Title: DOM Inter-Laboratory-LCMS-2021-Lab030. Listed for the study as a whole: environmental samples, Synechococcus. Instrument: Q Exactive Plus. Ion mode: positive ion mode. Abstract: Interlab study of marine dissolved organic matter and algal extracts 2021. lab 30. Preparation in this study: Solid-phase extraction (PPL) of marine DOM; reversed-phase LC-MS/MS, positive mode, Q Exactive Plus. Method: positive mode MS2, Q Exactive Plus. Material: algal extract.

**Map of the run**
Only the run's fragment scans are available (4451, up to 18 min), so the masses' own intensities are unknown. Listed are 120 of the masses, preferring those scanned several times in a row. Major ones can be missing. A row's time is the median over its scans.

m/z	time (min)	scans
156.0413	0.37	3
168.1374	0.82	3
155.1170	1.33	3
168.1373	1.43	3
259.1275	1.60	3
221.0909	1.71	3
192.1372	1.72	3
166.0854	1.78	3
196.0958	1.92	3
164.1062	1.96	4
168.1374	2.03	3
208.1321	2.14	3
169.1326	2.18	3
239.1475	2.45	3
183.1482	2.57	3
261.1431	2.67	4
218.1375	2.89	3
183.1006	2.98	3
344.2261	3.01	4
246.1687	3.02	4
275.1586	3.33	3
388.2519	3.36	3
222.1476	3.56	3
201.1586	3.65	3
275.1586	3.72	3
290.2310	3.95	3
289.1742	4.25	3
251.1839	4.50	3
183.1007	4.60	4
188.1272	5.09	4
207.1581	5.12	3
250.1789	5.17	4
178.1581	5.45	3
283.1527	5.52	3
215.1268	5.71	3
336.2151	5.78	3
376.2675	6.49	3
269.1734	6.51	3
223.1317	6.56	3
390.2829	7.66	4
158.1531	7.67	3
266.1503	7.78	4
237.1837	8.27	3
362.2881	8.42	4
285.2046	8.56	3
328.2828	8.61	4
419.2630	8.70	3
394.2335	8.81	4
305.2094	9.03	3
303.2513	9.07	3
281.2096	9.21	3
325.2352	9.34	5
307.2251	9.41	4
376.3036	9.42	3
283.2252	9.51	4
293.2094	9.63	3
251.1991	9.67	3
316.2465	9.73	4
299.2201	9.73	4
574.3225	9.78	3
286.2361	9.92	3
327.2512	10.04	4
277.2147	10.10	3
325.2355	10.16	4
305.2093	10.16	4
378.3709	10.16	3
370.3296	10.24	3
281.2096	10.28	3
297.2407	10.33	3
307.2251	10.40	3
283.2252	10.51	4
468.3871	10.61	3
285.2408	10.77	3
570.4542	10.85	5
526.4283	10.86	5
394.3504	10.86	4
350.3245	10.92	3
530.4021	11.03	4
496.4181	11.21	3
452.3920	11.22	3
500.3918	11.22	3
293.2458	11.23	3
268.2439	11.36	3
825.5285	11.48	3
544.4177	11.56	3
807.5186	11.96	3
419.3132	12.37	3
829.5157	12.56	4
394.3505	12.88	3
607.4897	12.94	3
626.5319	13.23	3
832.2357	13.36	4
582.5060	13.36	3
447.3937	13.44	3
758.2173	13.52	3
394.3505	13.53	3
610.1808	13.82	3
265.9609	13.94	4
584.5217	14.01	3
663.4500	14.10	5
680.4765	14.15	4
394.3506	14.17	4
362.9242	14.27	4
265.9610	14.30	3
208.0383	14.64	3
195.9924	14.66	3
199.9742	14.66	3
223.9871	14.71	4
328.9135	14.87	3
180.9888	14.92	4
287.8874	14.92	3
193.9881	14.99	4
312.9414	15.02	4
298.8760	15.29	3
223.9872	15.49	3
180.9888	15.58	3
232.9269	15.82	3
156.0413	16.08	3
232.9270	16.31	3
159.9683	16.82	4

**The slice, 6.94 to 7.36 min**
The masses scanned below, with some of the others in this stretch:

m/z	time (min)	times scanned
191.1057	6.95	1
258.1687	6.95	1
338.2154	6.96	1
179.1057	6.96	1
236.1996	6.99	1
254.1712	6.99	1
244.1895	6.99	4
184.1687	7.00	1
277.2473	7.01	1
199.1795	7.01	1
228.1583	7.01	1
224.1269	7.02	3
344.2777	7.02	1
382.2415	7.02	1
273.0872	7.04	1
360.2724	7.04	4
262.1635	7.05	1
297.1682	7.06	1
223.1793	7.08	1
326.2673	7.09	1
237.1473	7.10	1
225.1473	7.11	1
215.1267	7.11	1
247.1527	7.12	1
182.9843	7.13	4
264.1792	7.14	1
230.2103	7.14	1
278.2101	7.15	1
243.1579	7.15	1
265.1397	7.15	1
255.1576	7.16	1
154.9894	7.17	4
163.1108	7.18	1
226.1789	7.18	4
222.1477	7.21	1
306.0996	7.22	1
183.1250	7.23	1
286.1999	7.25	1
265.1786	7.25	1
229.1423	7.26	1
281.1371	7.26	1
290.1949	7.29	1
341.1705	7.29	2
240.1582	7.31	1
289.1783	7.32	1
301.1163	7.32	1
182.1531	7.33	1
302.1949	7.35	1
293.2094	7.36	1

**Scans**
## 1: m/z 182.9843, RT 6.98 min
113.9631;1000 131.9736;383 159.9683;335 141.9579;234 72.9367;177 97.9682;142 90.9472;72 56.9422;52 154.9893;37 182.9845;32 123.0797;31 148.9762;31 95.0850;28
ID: Likely inorganic or metal-containing ion. Confidence 0.80.

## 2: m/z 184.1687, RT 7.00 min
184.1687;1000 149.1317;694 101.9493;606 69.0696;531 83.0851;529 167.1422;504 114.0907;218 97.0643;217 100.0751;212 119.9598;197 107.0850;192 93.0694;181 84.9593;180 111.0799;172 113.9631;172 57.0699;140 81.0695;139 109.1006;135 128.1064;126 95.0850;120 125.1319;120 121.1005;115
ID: Ion formula C11H22NO+; adduct and structure open. Confidence 0.99.
Peaks:
57.0699 = C4H9+
69.0696 = C5H9+
81.0695 = C6H9+
83.0851 = C6H11+
93.0694 = C7H9+
95.0850 = C7H11+ (loss of C4H11NO)
97.0643 = C6H9O+ (loss of C5H13N)
100.0751 = C5H10NO+ (loss of C6H12)
107.0850 = C8H11+
109.1006 = C8H13+ (loss of C3H9NO)
111.0799 = C7H11O+ (loss of C4H11N)
114.0907 = C6H12NO+ (loss of C5H10)
121.1005 = C9H13+
125.1319 = C9H17+ (loss of C2H5NO)
128.1064 = C7H14NO+ (loss of C4H8)
149.1317 = C11H17+ (loss of H2O + NH3)
167.1422 = C11H19O+ (loss of NH3)
184.1687 = precursor
Possible structures for C11H23NO2 [M+H-H2O]+ (probability):
0.23 3-hydroxyundecanamide, CCCCCCCCC(O)CC(N)=O
0.77 none of these

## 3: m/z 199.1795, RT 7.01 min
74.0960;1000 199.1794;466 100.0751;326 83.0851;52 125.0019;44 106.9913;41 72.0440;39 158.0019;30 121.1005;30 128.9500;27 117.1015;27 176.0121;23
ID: Likely formula C11H22N2O ([M+H]+, ion C11H23N2O+). Confidence 0.96.
Peaks:
74.0960 = C4H12N+
83.0851 = C6H11+
100.0751 = C5H10NO+ (loss of C6H13N)
199.1794 = precursor
Possible structures for C11H22N2O [M+H]+ (probability):
0.45 3-cyclohexyl-1,1-diethylurea, CCN(CC)C(=O)NC1CCCCC1
0.55 none of these

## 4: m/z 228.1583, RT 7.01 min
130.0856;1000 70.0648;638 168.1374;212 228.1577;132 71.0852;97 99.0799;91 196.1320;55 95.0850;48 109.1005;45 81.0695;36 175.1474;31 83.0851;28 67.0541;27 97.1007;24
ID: Likely formula C12H21NO3 ([M+H]+, ion C12H22NO3+). Confidence 0.91.
Peaks:
70.0648 = C4H8N+
71.0852 = C5H11+
95.0850 = C7H11+
99.0799 = C6H11O+
109.1005 = C8H13+
130.0856 = C6H12NO2+ (loss of C6H10O)
168.1374 = C10H18NO+ (loss of C2H4O2)
196.1320 = C11H18NO2+ (loss of CH4O)
228.1577 = precursor

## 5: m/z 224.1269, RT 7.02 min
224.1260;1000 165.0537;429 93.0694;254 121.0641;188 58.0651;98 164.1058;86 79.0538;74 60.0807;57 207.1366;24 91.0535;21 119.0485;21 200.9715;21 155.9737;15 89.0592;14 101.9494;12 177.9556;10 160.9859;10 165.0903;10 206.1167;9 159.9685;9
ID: Ion formula C12H18NO3+; adduct and structure open. Confidence 1.00.
Peaks:
58.0651 = C3H8N+
60.0807 = C3H10N+
79.0538 = C6H7+
91.0535 = C7H7+
93.0694 = C7H9+
119.0485 = C8H7O+
121.0641 = C8H9O+
164.1058 = C10H14NO+ (loss of C2H4O2)
165.0537 = C9H9O3+ (loss of C3H9N)
224.1260 = precursor

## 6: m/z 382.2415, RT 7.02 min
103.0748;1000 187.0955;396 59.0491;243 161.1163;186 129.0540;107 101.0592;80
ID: Likely formula C17H32O8 ([M+NH4]+, ion C17H36NO8+). Confidence 0.94.
Peaks:
59.0491 = C3H7O+
101.0592 = C5H9O2+
103.0748 = C5H11O2+
129.0540 = C6H9O3+
161.1163 = C8H17O3+
187.0955 = C9H15O4+

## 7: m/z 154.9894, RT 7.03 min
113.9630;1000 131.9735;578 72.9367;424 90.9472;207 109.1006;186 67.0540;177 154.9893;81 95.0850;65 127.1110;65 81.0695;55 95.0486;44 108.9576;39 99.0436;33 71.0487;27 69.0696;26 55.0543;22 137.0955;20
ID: Likely inorganic or metal-containing ion. Confidence 0.80.

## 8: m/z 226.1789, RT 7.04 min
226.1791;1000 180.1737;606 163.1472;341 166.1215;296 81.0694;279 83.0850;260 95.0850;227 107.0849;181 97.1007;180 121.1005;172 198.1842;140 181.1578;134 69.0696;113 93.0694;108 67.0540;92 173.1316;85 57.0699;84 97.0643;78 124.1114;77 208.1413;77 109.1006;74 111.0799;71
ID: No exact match. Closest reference: FA 13:1;O2 ([M+H-H2O]+ 227.1642), shifted by -0.9840 (+HN -O). Ion formula C13H24NO2+. The link is tentative.
Peaks:
57.0699 = C4H9+
67.0540 = C5H7+
69.0696 = C5H9+
81.0694 = C6H9+
83.0850 = C6H11+
93.0694 = C7H9+
95.0850 = C7H11+
97.0643 = C6H9O+
97.1007 = C7H13+
107.0849 = C8H11+
109.1006 = C8H13+
111.0799 = C7H11O+
121.1005 = C9H13+
124.1114 = C8H14N+
163.1472 = C12H19+ (loss of CH5NO2)
180.1737 = C12H22N+ (loss of CH2O2)
181.1578 = C12H21O+ (loss of CH3NO)
226.1791 = precursor

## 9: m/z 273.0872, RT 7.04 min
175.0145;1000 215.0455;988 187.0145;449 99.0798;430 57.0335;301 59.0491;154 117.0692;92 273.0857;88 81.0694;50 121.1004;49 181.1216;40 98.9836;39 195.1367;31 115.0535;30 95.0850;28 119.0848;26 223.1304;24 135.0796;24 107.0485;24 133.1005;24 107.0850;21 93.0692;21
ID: Tentative composition C14H18KO3+. This ion alone may not settle the call. Confidence 0.56.
Peaks:
57.0335 = C3H5O+
59.0491 = C3H7O+
81.0694 = C6H9+
99.0798 = C6H11O+
117.0692 = C9H9+
121.1004 = C9H13+
175.0145 = C8H8KO2+ (loss of C6H10O)
181.1216 = C11H17O2+ (loss of C3HKO)
187.0145 = C9H8KO2+ (loss of C5H10O)
215.0455 = C11H12KO2+ (loss of C3H6O)
273.0857 = precursor

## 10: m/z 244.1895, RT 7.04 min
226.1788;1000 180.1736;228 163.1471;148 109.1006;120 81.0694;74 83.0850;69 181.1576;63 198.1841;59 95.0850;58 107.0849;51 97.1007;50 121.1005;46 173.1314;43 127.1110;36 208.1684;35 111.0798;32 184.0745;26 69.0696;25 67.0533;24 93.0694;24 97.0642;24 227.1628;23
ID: Likely formula C13H25NO3 ([M+H]+, ion C13H26NO3+). Confidence 0.98.
Peaks:
81.0694 = C6H9+
83.0850 = C6H11+
95.0850 = C7H11+
97.1007 = C7H13+
107.0849 = C8H11+
109.1006 = C8H13+
121.1005 = C9H13+
163.1471 = C12H19+
173.1314 = C13H17+
180.1736 = C12H22N+ (loss of CH2O2 + H2O)
181.1576 = C12H21O+ (loss of CH5NO2)
198.1841 = C12H24NO+ (loss of CH2O2)
226.1788 = C13H24NO2+ (loss of H2O)
Possible structures for C13H25NO3 [M+H]+ (probability):
0.21 13-amino-13-oxotridecanoic acid, NC(=O)CCCCCCCCCCCC(=O)O (in silico)
0.79 none of these

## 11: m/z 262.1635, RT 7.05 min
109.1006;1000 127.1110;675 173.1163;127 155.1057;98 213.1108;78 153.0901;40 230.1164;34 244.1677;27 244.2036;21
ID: Ion formula C12H24NO5+; adduct and structure open. Confidence 1.00.
Peaks:
109.1006 = C8H13+
127.1110 = C8H15O+
153.0901 = C9H13O2+
155.1057 = C9H15O2+
173.1163 = C9H17O3+ (loss of C3H7NO2)
213.1108 = C11H17O4+

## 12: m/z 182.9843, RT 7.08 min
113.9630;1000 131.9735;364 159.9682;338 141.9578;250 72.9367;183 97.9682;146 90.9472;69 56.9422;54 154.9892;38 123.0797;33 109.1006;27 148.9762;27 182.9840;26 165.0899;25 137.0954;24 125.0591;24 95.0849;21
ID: Likely inorganic or metal-containing ion. Confidence 0.80.

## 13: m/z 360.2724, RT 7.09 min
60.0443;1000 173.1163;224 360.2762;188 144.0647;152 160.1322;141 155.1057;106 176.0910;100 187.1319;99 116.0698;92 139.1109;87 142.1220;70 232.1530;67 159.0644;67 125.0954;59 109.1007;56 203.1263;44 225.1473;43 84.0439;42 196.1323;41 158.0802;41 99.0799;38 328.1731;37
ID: Likely formula C19H37NO5 ([M+H]+, ion C19H38NO5+). Confidence 0.83.
Peaks:
60.0443 = C2H6NO+
84.0439 = C4H6NO+
109.1007 = C8H13+
116.0698 = C5H10NO2+
125.0954 = C8H13O+
139.1109 = C9H15O+
142.1220 = C8H16NO+
144.0647 = C6H10NO3+
155.1057 = C9H15O2+
158.0802 = C7H12NO3+
159.0644 = C7H11O4+
160.1322 = C8H18NO2+
173.1163 = C9H17O3+
176.0910 = C7H14NO4+
187.1319 = C10H19O3+
196.1323 = C11H18NO2+
203.1263 = C10H19O4+
232.1530 = C11H22NO4+
360.2762 = precursor

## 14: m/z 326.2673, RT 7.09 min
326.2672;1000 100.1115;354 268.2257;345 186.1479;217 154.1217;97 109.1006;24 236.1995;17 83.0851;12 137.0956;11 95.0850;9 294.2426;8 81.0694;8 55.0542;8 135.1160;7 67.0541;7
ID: Ion formula C19H36NO3+; adduct and structure open. Confidence 0.99.
Peaks:
100.1115 = C6H14N+
109.1006 = C8H13+
154.1217 = C9H16NO+
186.1479 = C10H20NO2+
236.1995 = C15H26NO+ (loss of C4H10O2)
268.2257 = C16H30NO2+ (loss of C3H6O)
326.2672 = precursor

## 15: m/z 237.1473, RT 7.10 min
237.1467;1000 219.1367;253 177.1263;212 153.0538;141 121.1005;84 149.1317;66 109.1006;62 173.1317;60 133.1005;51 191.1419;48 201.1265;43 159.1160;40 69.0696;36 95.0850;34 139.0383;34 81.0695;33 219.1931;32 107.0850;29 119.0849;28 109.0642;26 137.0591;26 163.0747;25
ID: Ion formula C14H21O3+; adduct and structure open. Confidence 1.00.
Peaks:
69.0696 = C5H9+
81.0695 = C6H9+
95.0850 = C7H11+
107.0850 = C8H11+
109.0642 = C7H9O+
109.1006 = C8H13+
119.0849 = C9H11+
121.1005 = C9H13+
133.1005 = C10H13+
137.0591 = C8H9O2+
139.0383 = C7H7O3+ (loss of C7H14)
149.1317 = C11H17+ (loss of C3H4O3)
153.0538 = C8H9O3+ (loss of C6H12)
159.1160 = C12H15+ (loss of C2H6O3)
163.0747 = C10H11O2+ (loss of C4H10O)
173.1317 = C13H17+ (loss of CH2O2 + H2O)
177.1263 = C12H17O+ (loss of C2H4O2)
191.1419 = C13H19O+ (loss of CH2O2)
201.1265 = C14H17O+ (loss of 2 H2O)
219.1367 = C14H19O2+ (loss of H2O)
237.1467 = precursor

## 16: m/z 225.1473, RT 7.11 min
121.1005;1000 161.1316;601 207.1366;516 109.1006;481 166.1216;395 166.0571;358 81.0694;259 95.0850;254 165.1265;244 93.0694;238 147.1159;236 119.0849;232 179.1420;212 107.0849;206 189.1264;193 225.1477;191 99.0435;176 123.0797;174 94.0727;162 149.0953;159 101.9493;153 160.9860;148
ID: Ion formula C13H21O3+; adduct and structure open. Confidence 0.99.
Peaks:
81.0694 = C6H9+
93.0694 = C7H9+
95.0850 = C7H11+
99.0435 = C5H7O2+
107.0849 = C8H11+
109.1006 = C8H13+
119.0849 = C9H11+
121.1005 = C9H13+
123.0797 = C8H11O+
147.1159 = C11H15+ (loss of C2H6O3)
149.0953 = C10H13O+ (loss of C3H8O2)
161.1316 = C12H17+ (loss of CH2O2 + H2O)
165.1265 = C11H17O+ (loss of C2H4O2)
179.1420 = C12H19O+ (loss of CH2O2)
189.1264 = C13H17O+ (loss of 2 H2O)
207.1366 = C13H19O2+ (loss of H2O)
225.1477 = precursor

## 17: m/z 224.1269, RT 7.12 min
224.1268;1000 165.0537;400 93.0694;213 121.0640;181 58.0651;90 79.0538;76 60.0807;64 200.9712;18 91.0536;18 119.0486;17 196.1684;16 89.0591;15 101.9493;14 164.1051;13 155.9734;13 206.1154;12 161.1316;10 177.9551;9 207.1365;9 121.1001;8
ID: Ion formula C12H18NO3+; adduct and structure open. Confidence 1.00.
Peaks:
58.0651 = C3H8N+
60.0807 = C3H10N+
79.0538 = C6H7+
91.0536 = C7H7+
93.0694 = C7H9+
119.0486 = C8H7O+
121.0640 = C8H9O+
165.0537 = C9H9O3+ (loss of C3H9N)
224.1268 = precursor

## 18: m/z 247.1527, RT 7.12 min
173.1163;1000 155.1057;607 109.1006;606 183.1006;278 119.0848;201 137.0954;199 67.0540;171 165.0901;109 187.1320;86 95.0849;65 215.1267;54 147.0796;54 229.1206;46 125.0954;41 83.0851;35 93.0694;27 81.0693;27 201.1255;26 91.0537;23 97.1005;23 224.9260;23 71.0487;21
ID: Tentatively dimethyl 2-hydroxydecanedioate, COC(=O)CCCCCCCC(O)C(=O)OC or a related isomer (C12H22O5, [M+H]+). Confidence 0.51.
Peaks:
67.0540 = C5H7+
95.0849 = C7H11+
109.1006 = C8H13+
119.0848 = C9H11+
125.0954 = C8H13O+
137.0954 = C9H13O+
147.0796 = C10H11O+
155.1057 = C9H15O2+ (loss of C3H8O3)
165.0901 = C10H13O2+
173.1163 = C9H17O3+ (loss of C3H6O2)
183.1006 = C10H15O3+
187.1320 = C10H19O3+ (loss of C2H4O2)
215.1267 = C11H19O4+ (loss of CH4O)
Possible structures for C12H22O5 [M+H]+ (probability):
0.35 dimethyl 2-hydroxydecanedioate, COC(=O)CCCCCCCC(O)C(=O)OC
0.65 none of these

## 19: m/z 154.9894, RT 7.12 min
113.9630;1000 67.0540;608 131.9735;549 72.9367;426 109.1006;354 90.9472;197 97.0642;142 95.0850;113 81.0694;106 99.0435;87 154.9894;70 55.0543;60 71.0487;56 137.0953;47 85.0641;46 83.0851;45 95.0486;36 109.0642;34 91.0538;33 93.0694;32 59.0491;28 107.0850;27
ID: Reads as iron adduct ion (FeC4H7N2O+). Confidence 0.95.

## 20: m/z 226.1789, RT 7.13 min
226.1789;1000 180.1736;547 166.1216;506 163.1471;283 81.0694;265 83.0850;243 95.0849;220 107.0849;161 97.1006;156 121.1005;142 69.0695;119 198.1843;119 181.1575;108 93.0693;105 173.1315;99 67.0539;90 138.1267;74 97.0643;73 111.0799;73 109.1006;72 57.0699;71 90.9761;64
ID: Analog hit: FA 13:1;O2 | [M+H-H2O]+ | delta -0.9840 | +HN -O. That gives C13H24NO2+. The formula is firmer than the structure.
Peaks:
57.0699 = C4H9+
67.0539 = C5H7+
69.0695 = C5H9+
81.0694 = C6H9+
83.0850 = C6H11+
93.0693 = C7H9+
95.0849 = C7H11+
97.0643 = C6H9O+
97.1006 = C7H13+
107.0849 = C8H11+
109.1006 = C8H13+
111.0799 = C7H11O+
121.1005 = C9H13+
138.1267 = C9H16N+ (loss of C4H8O2)
163.1471 = C12H19+ (loss of CH5NO2)
180.1736 = C12H22N+ (loss of CH2O2)
181.1575 = C12H21O+ (loss of CH3NO)
226.1789 = precursor

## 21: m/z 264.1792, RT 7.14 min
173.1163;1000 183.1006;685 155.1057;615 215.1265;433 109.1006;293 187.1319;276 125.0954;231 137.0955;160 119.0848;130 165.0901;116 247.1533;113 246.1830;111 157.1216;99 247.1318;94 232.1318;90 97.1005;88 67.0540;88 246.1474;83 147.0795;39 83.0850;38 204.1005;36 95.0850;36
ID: Comes out with scan 18, and the two masses fit one molecule, C12H22O5, as [M+H]+ there and [M+NH4]+ here. So this ion is probably C12H26NO5+.
Peaks:
67.0540 = C5H7+
97.1005 = C7H13+
109.1006 = C8H13+
119.0848 = C9H11+
125.0954 = C8H13O+
137.0955 = C9H13O+
155.1057 = C9H15O2+
157.1216 = C9H17O2+
165.0901 = C10H13O2+
173.1163 = C9H17O3+ (loss of C3H9NO2)
183.1006 = C10H15O3+
187.1319 = C10H19O3+ (loss of C2H7NO2)
215.1265 = C11H19O4+
247.1533 = C12H23O5+ (loss of NH3)
Possible structures for C12H22O5 [M+NH4]+ (probability):
0.45 dimethyl 2-hydroxydecanedioate, COC(=O)CCCCCCCC(O)C(=O)OC
0.04 dimethyl 2-methoxynonanedioate, COC(=O)CCCCCCC(OC)C(=O)OC
0.51 none of these

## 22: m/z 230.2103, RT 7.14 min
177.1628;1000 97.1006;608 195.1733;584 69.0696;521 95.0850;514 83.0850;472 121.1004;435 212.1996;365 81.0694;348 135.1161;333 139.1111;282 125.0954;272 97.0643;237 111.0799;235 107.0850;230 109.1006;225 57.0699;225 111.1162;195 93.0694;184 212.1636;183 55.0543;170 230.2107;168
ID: Ion formula C13H28NO2+; adduct and structure open. Confidence 0.99.
Peaks:
55.0543 = C4H7+
57.0699 = C4H9+
69.0696 = C5H9+
81.0694 = C6H9+
83.0850 = C6H11+
93.0694 = C7H9+
95.0850 = C7H11+
97.0643 = C6H9O+
97.1006 = C7H13+
107.0850 = C8H11+
109.1006 = C8H13+
111.0799 = C7H11O+
111.1162 = C8H15+
121.1004 = C9H13+
125.0954 = C8H13O+
135.1161 = C10H15+
177.1628 = C13H21+ (loss of 2 H2O + NH3)
195.1733 = C13H23O+ (loss of H2O + NH3)
212.1996 = C13H26NO+ (loss of H2O)
230.2107 = precursor

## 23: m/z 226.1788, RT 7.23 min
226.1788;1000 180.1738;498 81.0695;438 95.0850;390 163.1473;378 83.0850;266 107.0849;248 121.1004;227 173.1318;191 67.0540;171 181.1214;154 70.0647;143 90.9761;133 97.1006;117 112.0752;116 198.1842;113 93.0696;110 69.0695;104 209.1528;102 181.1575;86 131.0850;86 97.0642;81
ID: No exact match. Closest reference: FA 13:1;O2 ([M+H-H2O]+ 227.1642), shifted by -0.9840 (+HN -O). Ion formula C13H24NO2+. Likely change: O replaced by NH (such as acid to amide). Treat the relationship as a lead only.
Peaks:
67.0540 = C5H7+
69.0695 = C5H9+
70.0647 = C4H8N+
81.0695 = C6H9+
83.0850 = C6H11+
93.0696 = C7H9+
95.0850 = C7H11+
97.0642 = C6H9O+
97.1006 = C7H13+
107.0849 = C8H11+
121.1004 = C9H13+
163.1473 = C12H19+ (loss of CH5NO2)
180.1738 = C12H22N+ (loss of CH2O2)
181.1575 = C12H21O+ (loss of CH3NO)
226.1788 = precursor

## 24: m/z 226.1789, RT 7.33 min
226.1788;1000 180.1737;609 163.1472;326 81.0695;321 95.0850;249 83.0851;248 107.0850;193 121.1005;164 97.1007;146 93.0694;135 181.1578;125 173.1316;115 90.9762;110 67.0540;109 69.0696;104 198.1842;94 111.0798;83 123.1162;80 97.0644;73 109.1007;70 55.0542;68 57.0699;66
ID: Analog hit: FA 13:1;O2 | [M+H-H2O]+ | delta -0.9840 | +HN -O. That gives C13H24NO2+. Probably O replaced by NH (such as acid to amide); the site is not known. The scaffold is a hypothesis.
Peaks:
55.0542 = C4H7+
57.0699 = C4H9+
67.0540 = C5H7+
69.0696 = C5H9+
81.0695 = C6H9+
83.0851 = C6H11+
93.0694 = C7H9+
95.0850 = C7H11+
97.0644 = C6H9O+
97.1007 = C7H13+
107.0850 = C8H11+
109.1007 = C8H13+
111.0798 = C7H11O+
121.1005 = C9H13+
123.1162 = C9H15+
163.1472 = C12H19+ (loss of CH5NO2)
180.1737 = C12H22N+ (loss of CH2O2)
181.1578 = C12H21O+ (loss of CH3NO)
226.1788 = precursor

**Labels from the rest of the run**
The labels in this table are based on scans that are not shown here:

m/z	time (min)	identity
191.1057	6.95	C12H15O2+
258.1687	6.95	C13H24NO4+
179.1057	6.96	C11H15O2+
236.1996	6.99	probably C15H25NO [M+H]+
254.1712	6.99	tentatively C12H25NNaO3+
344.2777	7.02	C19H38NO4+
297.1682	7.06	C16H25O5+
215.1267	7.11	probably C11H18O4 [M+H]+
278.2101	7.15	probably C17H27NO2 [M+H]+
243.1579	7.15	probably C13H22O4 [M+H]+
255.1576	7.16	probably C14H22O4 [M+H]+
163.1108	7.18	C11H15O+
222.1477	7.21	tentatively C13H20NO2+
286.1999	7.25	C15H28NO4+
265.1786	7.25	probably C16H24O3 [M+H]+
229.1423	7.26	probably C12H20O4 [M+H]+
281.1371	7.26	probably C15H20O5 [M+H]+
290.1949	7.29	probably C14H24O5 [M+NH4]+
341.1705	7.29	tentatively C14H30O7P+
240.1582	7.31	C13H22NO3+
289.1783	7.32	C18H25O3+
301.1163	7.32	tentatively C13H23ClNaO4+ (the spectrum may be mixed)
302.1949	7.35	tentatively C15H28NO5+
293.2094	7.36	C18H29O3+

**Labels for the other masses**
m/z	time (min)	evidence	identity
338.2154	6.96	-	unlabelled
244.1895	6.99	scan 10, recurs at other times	probably C13H25NO3 [M+H]+ (perhaps background, or a peak's tail)
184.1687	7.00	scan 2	C11H22NO+
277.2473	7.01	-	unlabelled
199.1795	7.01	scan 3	probably C11H22N2O [M+H]+
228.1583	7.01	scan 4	probably C12H21NO3 [M+H]+
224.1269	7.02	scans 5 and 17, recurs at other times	C12H18NO3+ (perhaps background, or a peak's tail)
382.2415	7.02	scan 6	probably C17H32O8 [M+NH4]+
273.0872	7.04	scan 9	tentatively C14H18KO3+
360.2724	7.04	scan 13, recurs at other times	probably C19H37NO5 [M+H]+ (perhaps background, or a peak's tail)
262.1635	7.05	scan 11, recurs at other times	C12H24NO5+ (perhaps background, or a peak's tail)
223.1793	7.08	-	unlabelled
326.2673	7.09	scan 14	C19H36NO3+
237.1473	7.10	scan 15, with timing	probably [M+H-H2O]+ of the molecule that gives 255.1576 (C14H22O4)
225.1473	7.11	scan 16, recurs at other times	C13H21O3+ (perhaps background, or a peak's tail)
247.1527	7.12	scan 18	tentatively dimethyl 2-hydroxydecanedioate or an isomer, C12H22O5 [M+H]+
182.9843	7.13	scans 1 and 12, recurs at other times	probably an inorganic or metal-containing ion (perhaps background, or a peak's tail)
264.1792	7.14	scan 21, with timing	probably [M+NH4]+ of the molecule that gives 247.1527 (tentatively dimethyl 2-hydroxydecanedioate or an isomer)
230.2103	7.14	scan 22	C13H28NO2+
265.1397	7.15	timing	probably [M+Na]+ of the molecule that gives 243.1579 (C13H22O4)
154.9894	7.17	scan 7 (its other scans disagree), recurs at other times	probably an inorganic or metal-containing ion (perhaps background, or a peak's tail)
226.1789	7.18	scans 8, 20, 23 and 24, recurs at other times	C13H24NO2+ (perhaps background, or a peak's tail)
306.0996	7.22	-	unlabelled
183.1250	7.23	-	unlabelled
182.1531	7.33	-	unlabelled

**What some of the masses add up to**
- At 7.12 min, 2 masses probably come from one molecule, tentatively dimethyl 2-hydroxydecanedioate or an isomer (C12H22O5): 247.1527 [M+H]+ and 264.1792 [M+NH4]+.
- At 7.15 min, 2 masses probably come from one molecule, C13H22O4: 243.1579 [M+H]+ and 265.1397 [M+Na]+.
- At 7.16 min, 2 masses probably come from one molecule, C14H22O4: 255.1576 [M+H]+ and 237.1473 [M+H-H2O]+.